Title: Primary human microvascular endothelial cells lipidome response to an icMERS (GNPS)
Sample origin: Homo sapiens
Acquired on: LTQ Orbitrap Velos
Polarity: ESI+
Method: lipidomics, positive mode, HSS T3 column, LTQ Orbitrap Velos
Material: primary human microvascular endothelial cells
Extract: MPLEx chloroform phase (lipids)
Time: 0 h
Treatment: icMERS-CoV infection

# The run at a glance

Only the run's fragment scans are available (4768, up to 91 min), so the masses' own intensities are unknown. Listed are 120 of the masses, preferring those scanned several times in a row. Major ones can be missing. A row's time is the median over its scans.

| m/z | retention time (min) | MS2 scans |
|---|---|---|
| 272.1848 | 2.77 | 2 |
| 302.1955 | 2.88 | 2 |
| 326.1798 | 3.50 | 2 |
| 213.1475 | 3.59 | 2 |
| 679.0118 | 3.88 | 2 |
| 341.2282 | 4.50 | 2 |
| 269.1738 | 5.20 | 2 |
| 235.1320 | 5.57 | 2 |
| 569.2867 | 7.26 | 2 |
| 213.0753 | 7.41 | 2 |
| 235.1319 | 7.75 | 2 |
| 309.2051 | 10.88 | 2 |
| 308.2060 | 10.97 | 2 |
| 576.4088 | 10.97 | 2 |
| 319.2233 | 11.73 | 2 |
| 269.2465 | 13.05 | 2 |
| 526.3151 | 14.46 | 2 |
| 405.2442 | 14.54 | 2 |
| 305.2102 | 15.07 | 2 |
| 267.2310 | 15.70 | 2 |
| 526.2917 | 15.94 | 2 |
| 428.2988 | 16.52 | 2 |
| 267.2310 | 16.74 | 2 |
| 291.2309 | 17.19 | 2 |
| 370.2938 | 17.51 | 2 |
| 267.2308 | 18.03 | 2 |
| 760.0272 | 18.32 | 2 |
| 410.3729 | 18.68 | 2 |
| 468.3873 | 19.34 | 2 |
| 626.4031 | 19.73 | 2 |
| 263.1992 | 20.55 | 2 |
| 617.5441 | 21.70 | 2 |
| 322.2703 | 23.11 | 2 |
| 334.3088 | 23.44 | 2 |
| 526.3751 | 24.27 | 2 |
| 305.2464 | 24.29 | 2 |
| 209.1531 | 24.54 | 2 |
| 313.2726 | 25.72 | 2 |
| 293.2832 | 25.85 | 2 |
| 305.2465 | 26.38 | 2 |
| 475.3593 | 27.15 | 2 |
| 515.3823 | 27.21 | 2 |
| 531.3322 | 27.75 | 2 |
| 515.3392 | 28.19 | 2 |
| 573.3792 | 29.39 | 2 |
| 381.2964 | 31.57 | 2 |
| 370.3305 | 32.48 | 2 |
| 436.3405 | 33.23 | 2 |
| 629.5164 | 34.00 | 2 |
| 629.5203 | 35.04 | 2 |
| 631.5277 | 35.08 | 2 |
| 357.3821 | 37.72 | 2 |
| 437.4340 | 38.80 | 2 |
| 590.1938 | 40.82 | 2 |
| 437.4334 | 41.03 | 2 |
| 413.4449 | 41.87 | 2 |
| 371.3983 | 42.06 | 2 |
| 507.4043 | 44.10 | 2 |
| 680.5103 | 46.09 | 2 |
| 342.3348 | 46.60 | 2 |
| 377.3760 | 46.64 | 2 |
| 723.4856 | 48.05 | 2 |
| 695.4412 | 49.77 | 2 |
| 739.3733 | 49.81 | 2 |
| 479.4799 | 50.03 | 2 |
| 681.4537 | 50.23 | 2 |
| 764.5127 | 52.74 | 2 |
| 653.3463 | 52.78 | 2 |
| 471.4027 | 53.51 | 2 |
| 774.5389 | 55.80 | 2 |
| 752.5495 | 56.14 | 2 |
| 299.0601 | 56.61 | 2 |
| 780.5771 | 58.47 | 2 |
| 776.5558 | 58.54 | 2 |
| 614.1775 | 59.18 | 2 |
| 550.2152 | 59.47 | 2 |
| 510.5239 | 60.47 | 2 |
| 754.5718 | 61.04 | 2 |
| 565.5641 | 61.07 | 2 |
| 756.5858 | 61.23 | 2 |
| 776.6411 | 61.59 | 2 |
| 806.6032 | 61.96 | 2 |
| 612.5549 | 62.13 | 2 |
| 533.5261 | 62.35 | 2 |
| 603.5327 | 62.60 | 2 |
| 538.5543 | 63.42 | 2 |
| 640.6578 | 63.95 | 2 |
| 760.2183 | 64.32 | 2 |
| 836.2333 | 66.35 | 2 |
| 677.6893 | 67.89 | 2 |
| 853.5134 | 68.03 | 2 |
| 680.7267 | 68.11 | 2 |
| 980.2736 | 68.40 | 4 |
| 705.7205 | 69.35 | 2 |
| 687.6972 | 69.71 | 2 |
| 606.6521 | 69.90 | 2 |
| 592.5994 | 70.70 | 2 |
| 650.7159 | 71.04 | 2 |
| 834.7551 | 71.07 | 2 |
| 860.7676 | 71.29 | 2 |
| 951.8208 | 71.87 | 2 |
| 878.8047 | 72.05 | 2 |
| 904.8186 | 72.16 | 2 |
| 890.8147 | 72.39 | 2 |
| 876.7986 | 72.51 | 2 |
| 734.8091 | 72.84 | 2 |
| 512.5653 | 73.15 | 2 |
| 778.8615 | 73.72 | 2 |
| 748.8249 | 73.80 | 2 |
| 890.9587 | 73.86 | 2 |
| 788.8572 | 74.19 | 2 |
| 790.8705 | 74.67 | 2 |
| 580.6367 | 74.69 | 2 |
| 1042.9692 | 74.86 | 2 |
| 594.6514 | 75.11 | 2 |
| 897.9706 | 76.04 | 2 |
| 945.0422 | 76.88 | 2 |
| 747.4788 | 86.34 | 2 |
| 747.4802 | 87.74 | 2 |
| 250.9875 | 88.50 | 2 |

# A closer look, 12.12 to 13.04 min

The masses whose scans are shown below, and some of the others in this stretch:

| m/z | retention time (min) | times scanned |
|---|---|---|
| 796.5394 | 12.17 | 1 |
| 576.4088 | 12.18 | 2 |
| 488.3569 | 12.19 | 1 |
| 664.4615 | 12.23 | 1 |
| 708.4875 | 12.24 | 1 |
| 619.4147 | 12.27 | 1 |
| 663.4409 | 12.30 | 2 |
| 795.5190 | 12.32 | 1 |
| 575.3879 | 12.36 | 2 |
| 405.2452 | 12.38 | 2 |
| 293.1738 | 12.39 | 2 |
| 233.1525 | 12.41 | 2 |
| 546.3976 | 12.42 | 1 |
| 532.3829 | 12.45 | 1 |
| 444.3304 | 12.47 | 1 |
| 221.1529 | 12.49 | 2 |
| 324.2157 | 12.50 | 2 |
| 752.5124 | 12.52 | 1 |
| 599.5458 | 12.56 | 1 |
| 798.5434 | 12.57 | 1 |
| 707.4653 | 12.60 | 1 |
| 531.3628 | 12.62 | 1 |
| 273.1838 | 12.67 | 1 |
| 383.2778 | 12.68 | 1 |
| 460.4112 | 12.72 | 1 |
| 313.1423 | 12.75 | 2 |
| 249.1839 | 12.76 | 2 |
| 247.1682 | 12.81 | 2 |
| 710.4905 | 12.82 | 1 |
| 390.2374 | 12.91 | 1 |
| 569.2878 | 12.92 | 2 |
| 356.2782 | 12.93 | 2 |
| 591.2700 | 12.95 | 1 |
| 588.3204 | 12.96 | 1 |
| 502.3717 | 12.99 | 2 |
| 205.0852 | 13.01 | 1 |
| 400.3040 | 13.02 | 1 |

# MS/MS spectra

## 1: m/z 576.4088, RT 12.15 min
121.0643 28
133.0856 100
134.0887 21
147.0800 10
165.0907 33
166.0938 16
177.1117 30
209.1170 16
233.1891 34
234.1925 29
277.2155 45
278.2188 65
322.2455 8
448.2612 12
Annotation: [M+NH4]+ of C30H54O9; a weak lead is Anapoe-X-114, CC(C)(C)CC(C)(C)c1ccc(OCCOCCOCCOCCOCCOCCOCCOCCO)cc1 or something close to it.
Peak assignments: 121.0643: C8H9O+; 133.0856: C6H13O3+; 147.0800: C10H11O+; 165.0907: C10H13O2+; 177.1117: C8H17O4+; 209.1170: C12H17O3+; 233.1891: C16H25O+; 277.2155: C18H29O2+
Chance of each structure for C30H54O9 [M+NH4]+: Anapoe-X-114, CC(C)(C)CC(C)(C)c1ccc(OCCOCCOCCOCCOCCOCCOCCOCCO)cc1 (0.47); CCCCCCCCc1ccc(OCCOCCOCCOCCOCCOCCOCCOCCO)cc1 (0.08); other (0.45)

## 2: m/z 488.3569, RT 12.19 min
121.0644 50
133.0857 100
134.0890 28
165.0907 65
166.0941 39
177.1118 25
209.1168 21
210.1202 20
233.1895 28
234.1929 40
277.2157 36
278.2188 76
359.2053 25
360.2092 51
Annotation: Tentatively CC(C)(C)CC(C)(C)c1ccc(OCCOCCOCCOCCOCCOCCO)cc1 (C26H46O7, [M+NH4]+).
Peak assignments: 121.0644: C8H9O+; 165.0907: C10H13O2+; 209.1168: C12H17O3+; 233.1895: C16H25O+; 359.2053: C18H31O7+ (loss of C8H19N)
Chance of each structure for C26H46O7 [M+NH4]+: CC(C)(C)CC(C)(C)c1ccc(OCCOCCOCCOCCOCCOCCO)cc1 (0.64); other (0.36)

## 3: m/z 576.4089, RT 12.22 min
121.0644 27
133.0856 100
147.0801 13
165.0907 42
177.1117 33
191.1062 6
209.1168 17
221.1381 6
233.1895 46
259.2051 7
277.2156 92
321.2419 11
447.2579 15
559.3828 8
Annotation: Tentatively Anapoe-X-114, CC(C)(C)CC(C)(C)c1ccc(OCCOCCOCCOCCOCCOCCOCCOCCO)cc1 (C30H54O9, [M+NH4]+). Class: Benzene and substituted derivatives.
Peak assignments: 121.0644: C8H9O+; 133.0856: C6H13O3+; 147.0801: C10H11O+; 165.0907: C10H13O2+; 177.1117: C8H17O4+; 191.1062: C12H15O2+; 209.1168: C12H17O3+; 221.1381: C10H21O5+; 233.1895: C16H25O+; 259.2051: C18H27O+; 277.2156: C18H29O2+; 447.2579: C22H39O9+ (loss of C8H19N); 559.3828: C30H55O9+ (loss of NH3)
Chance of each structure for C30H54O9 [M+NH4]+: Anapoe-X-114, CC(C)(C)CC(C)(C)c1ccc(OCCOCCOCCOCCOCCOCCOCCOCCO)cc1 (0.61); other (0.39)

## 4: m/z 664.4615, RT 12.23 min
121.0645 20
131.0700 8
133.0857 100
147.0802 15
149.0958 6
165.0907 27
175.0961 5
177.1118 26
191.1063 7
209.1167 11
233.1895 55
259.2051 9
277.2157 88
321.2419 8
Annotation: C34H66NO11+; most likely C34H62O11 as [M+NH4]+. No structure assigned.
Peak assignments: 121.0645: C8H9O+; 131.0700: C6H11O3+; 133.0857: C6H13O3+; 147.0802: C10H11O+; 149.0958: C10H13O+; 165.0907: C10H13O2+; 175.0961: C8H15O4+; 177.1118: C8H17O4+; 191.1063: C12H15O2+; 209.1167: C12H17O3+; 233.1895: C16H25O+; 259.2051: C18H27O+; 277.2157: C18H29O2+; 321.2419: C20H33O3+
Chance of each structure for C34H62O11 [M+NH4]+: Oxtoxynol-10, CC(C)(C)CC(C)(C)c1ccc(OCCOCCOCCOCCOCCOCCOCCOCCOCCOCCO)cc1 (0.47); CCCCCCCCc1ccc(OCCOCCOCCOCCOCCOCCOCCOCCOCCOCCO)cc1 (0.09); CCCCCC(C)(C)c1ccc(OCCOCCOCCOCCOCCOCCOCCOCCOCCOCCO)cc1 (0.03); other (0.41)

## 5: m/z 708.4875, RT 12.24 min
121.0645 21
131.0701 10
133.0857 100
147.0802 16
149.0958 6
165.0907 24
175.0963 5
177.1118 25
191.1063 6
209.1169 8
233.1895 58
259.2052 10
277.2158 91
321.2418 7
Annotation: C36H70NO12+; most likely C36H66O12 as [M+NH4]+. No structure assigned.
Peak assignments: 121.0645: C8H9O+; 131.0701: C6H11O3+; 133.0857: C6H13O3+; 147.0802: C10H11O+; 149.0958: C10H13O+; 165.0907: C10H13O2+; 175.0963: C8H15O4+; 177.1118: C8H17O4+; 191.1063: C12H15O2+; 209.1169: C12H17O3+; 233.1895: C16H25O+; 259.2052: C18H27O+; 277.2158: C18H29O2+; 321.2418: C20H33O3+
Chance of each structure for C36H66O12 [M+NH4]+: Octoxynol-11, CC(C)(C)CC(C)(C)c1ccc(OCCOCCOCCOCCOCCOCCOCCOCCOCCOCCOCCO)cc1 (0.44); CCCCCCCCc1ccc(OCCOCCOCCOCCOCCOCCOCCOCCOCCOCCOCCO)cc1 (0.20); other (0.36)

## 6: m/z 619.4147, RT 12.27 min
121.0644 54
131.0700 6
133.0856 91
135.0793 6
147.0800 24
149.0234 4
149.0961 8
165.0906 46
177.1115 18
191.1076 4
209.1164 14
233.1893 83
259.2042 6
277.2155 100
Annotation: Low-mass fragments fit 149.0961 C10H13O+, 133.0856 C6H13O3+, 131.0700 C6H11O3+, 121.0644 C8H9O+. Possible markers: 133.0856 (polyethylene glycol unit).

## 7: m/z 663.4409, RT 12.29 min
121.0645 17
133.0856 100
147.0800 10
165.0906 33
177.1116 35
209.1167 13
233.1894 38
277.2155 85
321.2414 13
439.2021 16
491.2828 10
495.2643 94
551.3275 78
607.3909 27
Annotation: Low-mass fragments fit 133.0856 C6H13O3+, 121.0645 C8H9O+. Possible markers: 133.0856 (polyethylene glycol unit).

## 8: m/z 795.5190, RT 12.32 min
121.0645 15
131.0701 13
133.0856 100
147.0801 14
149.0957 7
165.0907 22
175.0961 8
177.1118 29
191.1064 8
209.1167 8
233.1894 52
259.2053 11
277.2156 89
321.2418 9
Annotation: Low-mass fragments fit 165.0907 C10H13O2+, 149.0957 C10H13O+, 133.0856 C6H13O3+, 131.0701 C6H11O3+, 121.0645 C8H9O+. Possible markers: 133.0856 (polyethylene glycol unit).

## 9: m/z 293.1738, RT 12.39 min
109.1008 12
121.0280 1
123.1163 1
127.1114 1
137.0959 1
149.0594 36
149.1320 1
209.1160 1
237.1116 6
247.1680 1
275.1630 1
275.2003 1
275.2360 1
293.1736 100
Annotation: The ion is C17H25O4+.
Peak assignments: 109.1008: C8H13+ (loss of C9H12O4); 149.0594: C9H9O2+ (loss of C8H16O2); 237.1116: C13H17O4+ (loss of C4H8); 293.1736: C17H25O4+ (precursor)

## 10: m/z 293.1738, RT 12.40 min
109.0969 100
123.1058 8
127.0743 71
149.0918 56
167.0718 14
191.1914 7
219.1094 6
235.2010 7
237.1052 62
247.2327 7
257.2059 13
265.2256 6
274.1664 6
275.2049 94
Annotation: The ion is C17H25O4+. A better scan would help confirm this. Some main peaks are unassigned, so the spectrum may be mixed.

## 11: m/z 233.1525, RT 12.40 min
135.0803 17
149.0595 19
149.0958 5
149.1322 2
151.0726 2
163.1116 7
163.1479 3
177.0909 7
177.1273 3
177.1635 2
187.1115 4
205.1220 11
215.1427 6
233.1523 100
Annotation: The ion is C15H21O2+.
Peak assignments: 135.0803: C9H11O+ (loss of C6H10O); 149.0595: C9H9O2+ (loss of C6H12); 149.0958: C10H13O+ (loss of C5H8O); 149.1322: C11H17+ (loss of C4H4O2); 163.1116: C11H15O+ (loss of C4H6O); 163.1479: C12H19+ (loss of C3H2O2); 177.0909: C11H13O2+ (loss of C4H8); 177.1273: C12H17O+ (loss of C3H4O); 177.1635: C13H21+ (loss of C2O2); 187.1115: C13H15O+ (loss of C2H6O); 205.1220: C13H17O2+ (loss of C2H4); 215.1427: C15H19O+ (loss of H2O); 233.1523: C15H21O2+ (precursor)

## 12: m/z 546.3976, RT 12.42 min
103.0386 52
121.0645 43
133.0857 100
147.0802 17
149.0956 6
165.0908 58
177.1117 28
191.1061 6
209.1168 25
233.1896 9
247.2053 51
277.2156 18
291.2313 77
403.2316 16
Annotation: [M+NH4]+ of C29H52O8; a weak lead is CCCCCCCCCc1ccc(OCCOCCOCCOCCOCCOCCOCCO)cc1 or something close to it.
Peak assignments: 103.0386: C4H7O3+; 121.0645: C8H9O+; 147.0802: C10H11O+; 149.0956: C10H13O+; 165.0908: C10H13O2+; 191.1061: C12H15O2+; 209.1168: C12H17O3+; 233.1896: C16H25O+; 247.2053: C17H27O+; 277.2156: C18H29O2+; 291.2313: C19H31O2+; 403.2316: C20H35O8+ (loss of C9H21N)
Chance of each structure for C29H52O8 [M+NH4]+: CCCCCCCCCc1ccc(OCCOCCOCCOCCOCCOCCOCCO)cc1 (0.21); CCCCCCC(C)(C)c1ccc(OCCOCCOCCOCCOCCOCCOCCO)cc1 (0.17); other (0.62)

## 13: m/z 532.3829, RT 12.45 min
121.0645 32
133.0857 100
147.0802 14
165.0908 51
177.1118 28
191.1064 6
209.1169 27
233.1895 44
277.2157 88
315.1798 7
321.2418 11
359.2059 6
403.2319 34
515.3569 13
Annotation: Likely CC(C)(C)CC(C)(C)c1ccc(OCCOCCOCCOCCOCCOCCOCCO)cc1 (C28H50O8, [M+NH4]+).
Peak assignments: 121.0645: C8H9O+; 147.0802: C10H11O+; 165.0908: C10H13O2+; 191.1064: C12H15O2+; 209.1169: C12H17O3+; 233.1895: C16H25O+; 277.2157: C18H29O2+; 315.1798: C16H27O6+; 359.2059: C18H31O7+ (loss of C10H23NO); 403.2319: C20H35O8+ (loss of C8H19N); 515.3569: C28H51O8+ (loss of NH3)
Chance of each structure for C28H50O8 [M+NH4]+: CC(C)(C)CC(C)(C)c1ccc(OCCOCCOCCOCCOCCOCCOCCO)cc1 (0.74); other (0.26)

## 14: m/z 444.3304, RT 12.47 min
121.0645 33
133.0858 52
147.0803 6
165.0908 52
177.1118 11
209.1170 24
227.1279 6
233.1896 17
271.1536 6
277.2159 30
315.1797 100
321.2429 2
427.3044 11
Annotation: The ion is C24H46NO6+. Class: Benzene and substituted derivatives.
Peak assignments: 121.0645: C8H9O+; 147.0803: C10H11O+; 165.0908: C10H13O2+; 209.1170: C12H17O3+; 227.1279: C12H19O4+; 233.1896: C16H25O+; 271.1536: C14H23O5+ (loss of C10H23NO); 315.1797: C16H27O6+ (loss of C8H19N); 427.3044: C24H43O6+ (loss of NH3)

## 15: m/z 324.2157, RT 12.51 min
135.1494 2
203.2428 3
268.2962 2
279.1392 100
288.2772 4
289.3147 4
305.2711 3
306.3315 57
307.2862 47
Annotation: Ion formula probably C18H30NO4+. Some main peaks are unassigned, so the spectrum may be mixed.

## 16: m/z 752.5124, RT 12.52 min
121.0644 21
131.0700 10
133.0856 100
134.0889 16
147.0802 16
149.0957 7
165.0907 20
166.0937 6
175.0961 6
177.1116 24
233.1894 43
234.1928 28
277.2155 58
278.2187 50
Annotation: [M+NH4]+ of C38H70O13; a weak lead is CC(C)(C)CC(C)(C)c1ccc(OCCOCCOCCOCCOCCOCCOCCOCCOCCOCCOCCOCCO)cc1 or something close to it.
Peak assignments: 121.0644: C8H9O+; 131.0700: C6H11O3+; 133.0856: C6H13O3+; 147.0802: C10H11O+; 149.0957: C10H13O+; 165.0907: C10H13O2+; 175.0961: C8H15O4+; 177.1116: C8H17O4+; 233.1894: C16H25O+; 277.2155: C18H29O2+
Chance of each structure for C38H70O13 [M+NH4]+: CC(C)(C)CC(C)(C)c1ccc(OCCOCCOCCOCCOCCOCCOCCOCCOCCOCCOCCOCCO)cc1 (0.29); CCCCCCCCc1ccc(OCCOCCOCCOCCOCCOCCOCCOCCOCCOCCOCCOCCO)cc1 (0.12); other (0.59)

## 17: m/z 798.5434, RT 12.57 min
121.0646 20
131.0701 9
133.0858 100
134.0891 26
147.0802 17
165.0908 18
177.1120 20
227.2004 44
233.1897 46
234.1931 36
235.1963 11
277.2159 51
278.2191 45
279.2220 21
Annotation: Low-mass fragments fit 165.0908 C10H13O2+, 133.0858 C6H13O3+, 131.0701 C6H11O3+, 121.0646 C8H9O+. Possible markers: 133.0858 (polyethylene glycol unit).

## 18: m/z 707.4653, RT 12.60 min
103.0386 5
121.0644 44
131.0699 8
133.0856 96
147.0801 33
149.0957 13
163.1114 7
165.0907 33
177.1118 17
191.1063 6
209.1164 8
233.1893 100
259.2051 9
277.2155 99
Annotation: Low-mass fragments fit 163.1114 C11H15O+, 149.0957 C10H13O+, 133.0856 C6H13O3+, 131.0699 C6H11O3+, 121.0644 C8H9O+. Possible markers: 133.0856 (polyethylene glycol unit). Candidate ion formulas, none certain: C35H67N2O12+ 0.34; C47H63O5+ 0.31.

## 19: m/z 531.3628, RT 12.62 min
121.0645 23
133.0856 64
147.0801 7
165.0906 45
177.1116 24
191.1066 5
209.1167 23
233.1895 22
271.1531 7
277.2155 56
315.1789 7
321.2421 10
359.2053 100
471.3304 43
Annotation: Ion formula probably C27H51N2O8+.
Peak assignments: 121.0645: C8H9O+; 147.0801: C10H11O+; 165.0906: C10H13O2+; 191.1066: C12H15O2+; 209.1167: C12H17O3+; 233.1895: C16H25O+; 271.1531: C14H23O5+; 277.2155: C18H29O2+; 315.1789: C16H27O6+; 321.2421: C20H33O3+; 359.2053: C18H31O7+ (loss of C9H20N2O); 471.3304: C26H47O7+ (loss of CH4N2O)
Chance of each structure for C27H47NO8 [M+NH4]+: CC(C)(C)CC(C)(C)c1ccc(OCCOCCOCCOCCOCCOCCOC(N)=O)cc1 (in silico) (0.20); other (0.80)

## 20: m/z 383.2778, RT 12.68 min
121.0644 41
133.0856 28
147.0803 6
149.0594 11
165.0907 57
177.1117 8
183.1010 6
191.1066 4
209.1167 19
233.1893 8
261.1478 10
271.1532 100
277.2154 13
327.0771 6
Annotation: Likely Triton X-45(n=4), CC(C)(C)CC(C)(C)c1ccc(OCCOCCOCCOCCO)cc1 (C22H38O5, [M+H]+).
Peak assignments: 121.0644: C8H9O+; 147.0803: C10H11O+; 149.0594: C9H9O2+; 165.0907: C10H13O2+; 183.1010: C10H15O3+; 191.1066: C12H15O2+; 209.1167: C12H17O3+ (loss of C10H22O2); 233.1893: C16H25O+ (loss of C6H14O4); 271.1532: C14H23O5+ (loss of C8H16); 277.2154: C18H29O2+ (loss of C4H10O3)
Chance of each structure for C22H38O5 [M+H]+: Triton X-45(n=4), CC(C)(C)CC(C)(C)c1ccc(OCCOCCOCCOCCO)cc1 (0.75); other (0.25)

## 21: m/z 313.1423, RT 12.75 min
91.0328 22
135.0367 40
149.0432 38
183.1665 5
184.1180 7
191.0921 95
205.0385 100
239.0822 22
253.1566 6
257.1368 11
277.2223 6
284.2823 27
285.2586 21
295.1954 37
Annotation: The ion is C19H21O4+. A better scan would help confirm this. Some main peaks are unassigned, so the spectrum may be mixed.

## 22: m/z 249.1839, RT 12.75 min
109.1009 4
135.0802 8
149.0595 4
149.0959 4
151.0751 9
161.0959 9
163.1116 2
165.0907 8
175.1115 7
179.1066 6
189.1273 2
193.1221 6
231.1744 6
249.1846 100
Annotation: C16H25O2+; most likely C16H24O2 as [M+H]+. No structure assigned.
Peak assignments: 109.1009: C8H13+ (loss of C8H12O2); 135.0802: C9H11O+ (loss of C7H14O); 149.0595: C9H9O2+ (loss of C7H16); 149.0959: C10H13O+ (loss of C6H12O); 151.0751: C9H11O2+ (loss of C7H14); 161.0959: C11H13O+ (loss of C5H12O); 163.1116: C11H15O+ (loss of C5H10O); 165.0907: C10H13O2+ (loss of C6H12); 175.1115: C12H15O+ (loss of C4H10O); 179.1066: C11H15O2+ (loss of C5H10); 189.1273: C13H17O+ (loss of C3H8O); 193.1221: C12H17O2+ (loss of C4H8); 231.1744: C16H23O+ (loss of H2O); 249.1846: C16H25O2+ (precursor)

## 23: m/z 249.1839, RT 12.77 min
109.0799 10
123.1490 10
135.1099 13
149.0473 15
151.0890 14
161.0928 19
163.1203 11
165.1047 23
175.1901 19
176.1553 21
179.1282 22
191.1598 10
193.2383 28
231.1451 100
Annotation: The ion is C16H25O2+. A better scan would help confirm this. Some main peaks are unassigned, so the spectrum may be mixed.

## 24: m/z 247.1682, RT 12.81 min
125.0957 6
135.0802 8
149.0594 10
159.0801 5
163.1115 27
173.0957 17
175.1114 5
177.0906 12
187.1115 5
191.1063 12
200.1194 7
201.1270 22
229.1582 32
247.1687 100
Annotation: C16H23O2+; most likely C16H22O2 as [M+H]+. No structure assigned.
Peak assignments: 125.0957: C8H13O+ (loss of C8H10O); 135.0802: C9H11O+ (loss of C7H12O); 149.0594: C9H9O2+ (loss of C7H14); 159.0801: C11H11O+ (loss of C5H12O); 163.1115: C11H15O+ (loss of C5H8O); 173.0957: C12H13O+ (loss of C4H10O); 175.1114: C12H15O+ (loss of C4H8O); 177.0906: C11H13O2+ (loss of C5H10); 187.1115: C13H15O+ (loss of C3H8O); 191.1063: C12H15O2+ (loss of C4H8); 200.1194: C14H16O+•; 201.1270: C14H17O+ (loss of C2H6O); 229.1582: C16H21O+ (loss of H2O); 247.1687: C16H23O2+ (precursor)

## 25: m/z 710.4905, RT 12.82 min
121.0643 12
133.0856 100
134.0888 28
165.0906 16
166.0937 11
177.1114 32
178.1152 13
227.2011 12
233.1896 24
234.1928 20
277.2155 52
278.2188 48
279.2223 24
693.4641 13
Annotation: Losses from the precursor: NH3 to 693.4641. Low-mass fragments fit 133.0856 C6H13O3+, 121.0643 C8H9O+. Possible markers: 133.0856 (polyethylene glycol unit).

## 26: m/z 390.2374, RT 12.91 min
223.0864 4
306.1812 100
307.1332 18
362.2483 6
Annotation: Ion formula probably C21H32N3O4+.
Peak assignments: 306.1812: C16H24N3O3+ (loss of C5H8O)

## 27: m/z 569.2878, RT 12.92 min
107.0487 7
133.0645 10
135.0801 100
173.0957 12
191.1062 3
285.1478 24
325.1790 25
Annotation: [M+H]+ of C36H40O6; a weak lead is CC(C)(c1ccc(O)cc1)c1ccc(OCC(O)COc2ccc(C(C)(C)c3ccc(OCC4CO4)cc3)cc2)cc1 or something close to it.
Peak assignments: 107.0487: C7H7O+; 133.0645: C9H9O+; 135.0801: C9H11O+; 173.0957: C12H13O+; 285.1478: C18H21O3+; 325.1790: C21H25O3+

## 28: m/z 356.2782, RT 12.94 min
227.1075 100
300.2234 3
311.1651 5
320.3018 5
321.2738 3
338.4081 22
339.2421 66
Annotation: The ion is C20H38NO4+. A better scan would help confirm this. Some main peaks are unassigned, so the spectrum may be mixed.

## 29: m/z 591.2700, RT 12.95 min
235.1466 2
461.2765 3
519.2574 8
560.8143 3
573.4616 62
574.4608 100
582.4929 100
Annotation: Elutes with scan 27, and together they fit one molecule, C36H40O6, as [M+H]+ there and [M+Na]+ here. So this ion is probably C36H40NaO6+.

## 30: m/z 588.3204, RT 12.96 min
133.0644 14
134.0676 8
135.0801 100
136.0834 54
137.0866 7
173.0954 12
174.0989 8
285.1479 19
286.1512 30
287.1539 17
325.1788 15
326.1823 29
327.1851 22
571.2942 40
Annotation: Ion formula probably C36H44NO6+. What was isolated is the M+2 isotope of that ion.

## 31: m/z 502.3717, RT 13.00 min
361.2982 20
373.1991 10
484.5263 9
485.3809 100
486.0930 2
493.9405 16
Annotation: The ion is C27H52NO7+. A better scan would help confirm this. Some main peaks are unassigned, so the spectrum may be mixed.

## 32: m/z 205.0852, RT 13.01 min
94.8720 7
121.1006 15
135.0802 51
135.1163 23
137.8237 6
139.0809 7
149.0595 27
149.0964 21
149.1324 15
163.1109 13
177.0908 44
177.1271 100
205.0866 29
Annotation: Ion formula probably C12H13O3+.
Peak assignments: 121.1006: C9H13+ (loss of C3O3); 135.0802: C9H11O+ (loss of C3H2O2); 149.0595: C9H9O2+ (loss of C3H4O); 149.0964: C10H13O+ (loss of C2O2); 177.0908: C11H13O2+ (loss of CO); 205.0866: C12H13O3+ (precursor)

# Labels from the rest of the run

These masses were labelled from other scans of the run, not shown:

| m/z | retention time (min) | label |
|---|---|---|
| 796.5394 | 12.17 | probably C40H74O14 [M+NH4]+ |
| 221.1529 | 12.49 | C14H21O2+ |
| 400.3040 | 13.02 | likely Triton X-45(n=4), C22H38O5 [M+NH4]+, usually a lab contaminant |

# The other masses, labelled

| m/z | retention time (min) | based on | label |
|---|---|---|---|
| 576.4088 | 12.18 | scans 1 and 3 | tentatively Anapoe-X-114 or an isomer, C30H54O9 [M+NH4]+, usually a lab contaminant |
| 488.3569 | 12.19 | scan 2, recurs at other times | tentatively CC(C)(C)CC(C)(C)c1ccc(OCCOCCOCCOCCOCCOCCO)cc1, C26H46O7 [M+NH4]+, usually a lab contaminant (perhaps background, or a peak's tail) |
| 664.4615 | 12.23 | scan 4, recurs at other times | probably C34H62O11 [M+NH4]+ (perhaps background, or a peak's tail) |
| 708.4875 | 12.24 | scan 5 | probably C36H66O12 [M+NH4]+ |
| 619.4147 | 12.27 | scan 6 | no label |
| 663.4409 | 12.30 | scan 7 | no label |
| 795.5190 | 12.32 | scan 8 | no label |
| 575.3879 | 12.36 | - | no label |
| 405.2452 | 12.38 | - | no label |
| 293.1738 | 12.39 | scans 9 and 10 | C17H25O4+ |
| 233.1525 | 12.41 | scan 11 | C15H21O2+ |
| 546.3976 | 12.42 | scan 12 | tentatively CCCCCCCCCc1ccc(OCCOCCOCCOCCOCCOCCOCCO)cc1 or an isomer, C29H52O8 [M+NH4]+, usually a lab contaminant |
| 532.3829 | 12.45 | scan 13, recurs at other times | likely CC(C)(C)CC(C)(C)c1ccc(OCCOCCOCCOCCOCCOCCOCCO)cc1, C28H50O8 [M+NH4]+, usually a lab contaminant (perhaps background, or a peak's tail) |
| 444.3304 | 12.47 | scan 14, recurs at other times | C24H46NO6+ (perhaps background, or a peak's tail) |
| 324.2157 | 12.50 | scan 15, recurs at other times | tentatively C18H30NO4+ (the spectrum may be mixed) (perhaps background, or a peak's tail) |
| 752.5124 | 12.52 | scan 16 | tentatively CC(C)(C)CC(C)(C)c1ccc(OCCOCCOCCOCCOCCOCCOCCOCCOCCOCCOCCOCCO)cc1 or an isomer, C38H70O13 [M+NH4]+, usually a lab contaminant |
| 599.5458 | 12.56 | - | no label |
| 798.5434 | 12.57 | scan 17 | no label |
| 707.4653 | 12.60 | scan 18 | no label |
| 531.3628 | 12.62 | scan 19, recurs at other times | tentatively C27H51N2O8+ (perhaps background, or a peak's tail) |
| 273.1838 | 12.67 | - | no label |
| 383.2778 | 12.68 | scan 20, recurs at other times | likely Triton X-45(n=4), C22H38O5 [M+H]+, usually a lab contaminant (perhaps background, or a peak's tail) |
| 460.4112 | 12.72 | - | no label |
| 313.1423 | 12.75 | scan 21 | probably C19H21O4+ (the spectrum may be mixed) |
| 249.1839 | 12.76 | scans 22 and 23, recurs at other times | probably C16H24O2 [M+H]+ (perhaps background, or a peak's tail) |
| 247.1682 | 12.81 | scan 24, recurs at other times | probably C16H22O2 [M+H]+ (perhaps background, or a peak's tail) |
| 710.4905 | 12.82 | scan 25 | no label |
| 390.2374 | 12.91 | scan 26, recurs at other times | tentatively C21H32N3O4+ (perhaps background, or a peak's tail) |
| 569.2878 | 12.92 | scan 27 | tentatively CC(C)(c1ccc(O)cc1)c1ccc(OCC(O)COc2ccc(C(C)(C)c3ccc(OCC4CO4)cc3)cc2)cc1 or an isomer, C36H40O6 [M+H]+, usually a lab contaminant |
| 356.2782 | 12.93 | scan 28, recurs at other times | probably C20H38NO4+ (the spectrum may be mixed) (perhaps background, or a peak's tail) |
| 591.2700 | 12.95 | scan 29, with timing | probably [M+Na]+ of the molecule that gives 569.2878 (C36H40O6), usually a lab contaminant |
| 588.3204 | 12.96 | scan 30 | perhaps an isotope peak of C36H44NO6+ |
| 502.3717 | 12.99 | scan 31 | probably C27H52NO7+ (the spectrum may be mixed), in a PEG-type series, so probably a contaminant |
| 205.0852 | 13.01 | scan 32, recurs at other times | tentatively C12H13O3+ (perhaps background, or a peak's tail) |

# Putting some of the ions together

- At 12.92 min, 2 masses probably come from one molecule, tentatively CC(C)(c1ccc(O)cc1)c1ccc(OCC(O)COc2ccc(C(C)(C)c3ccc(OCC4CO4)cc3)cc2)cc1 or an isomer (C36H40O6), usually a lab contaminant: 569.2878 [M+H]+ and 591.2700 [M+Na]+.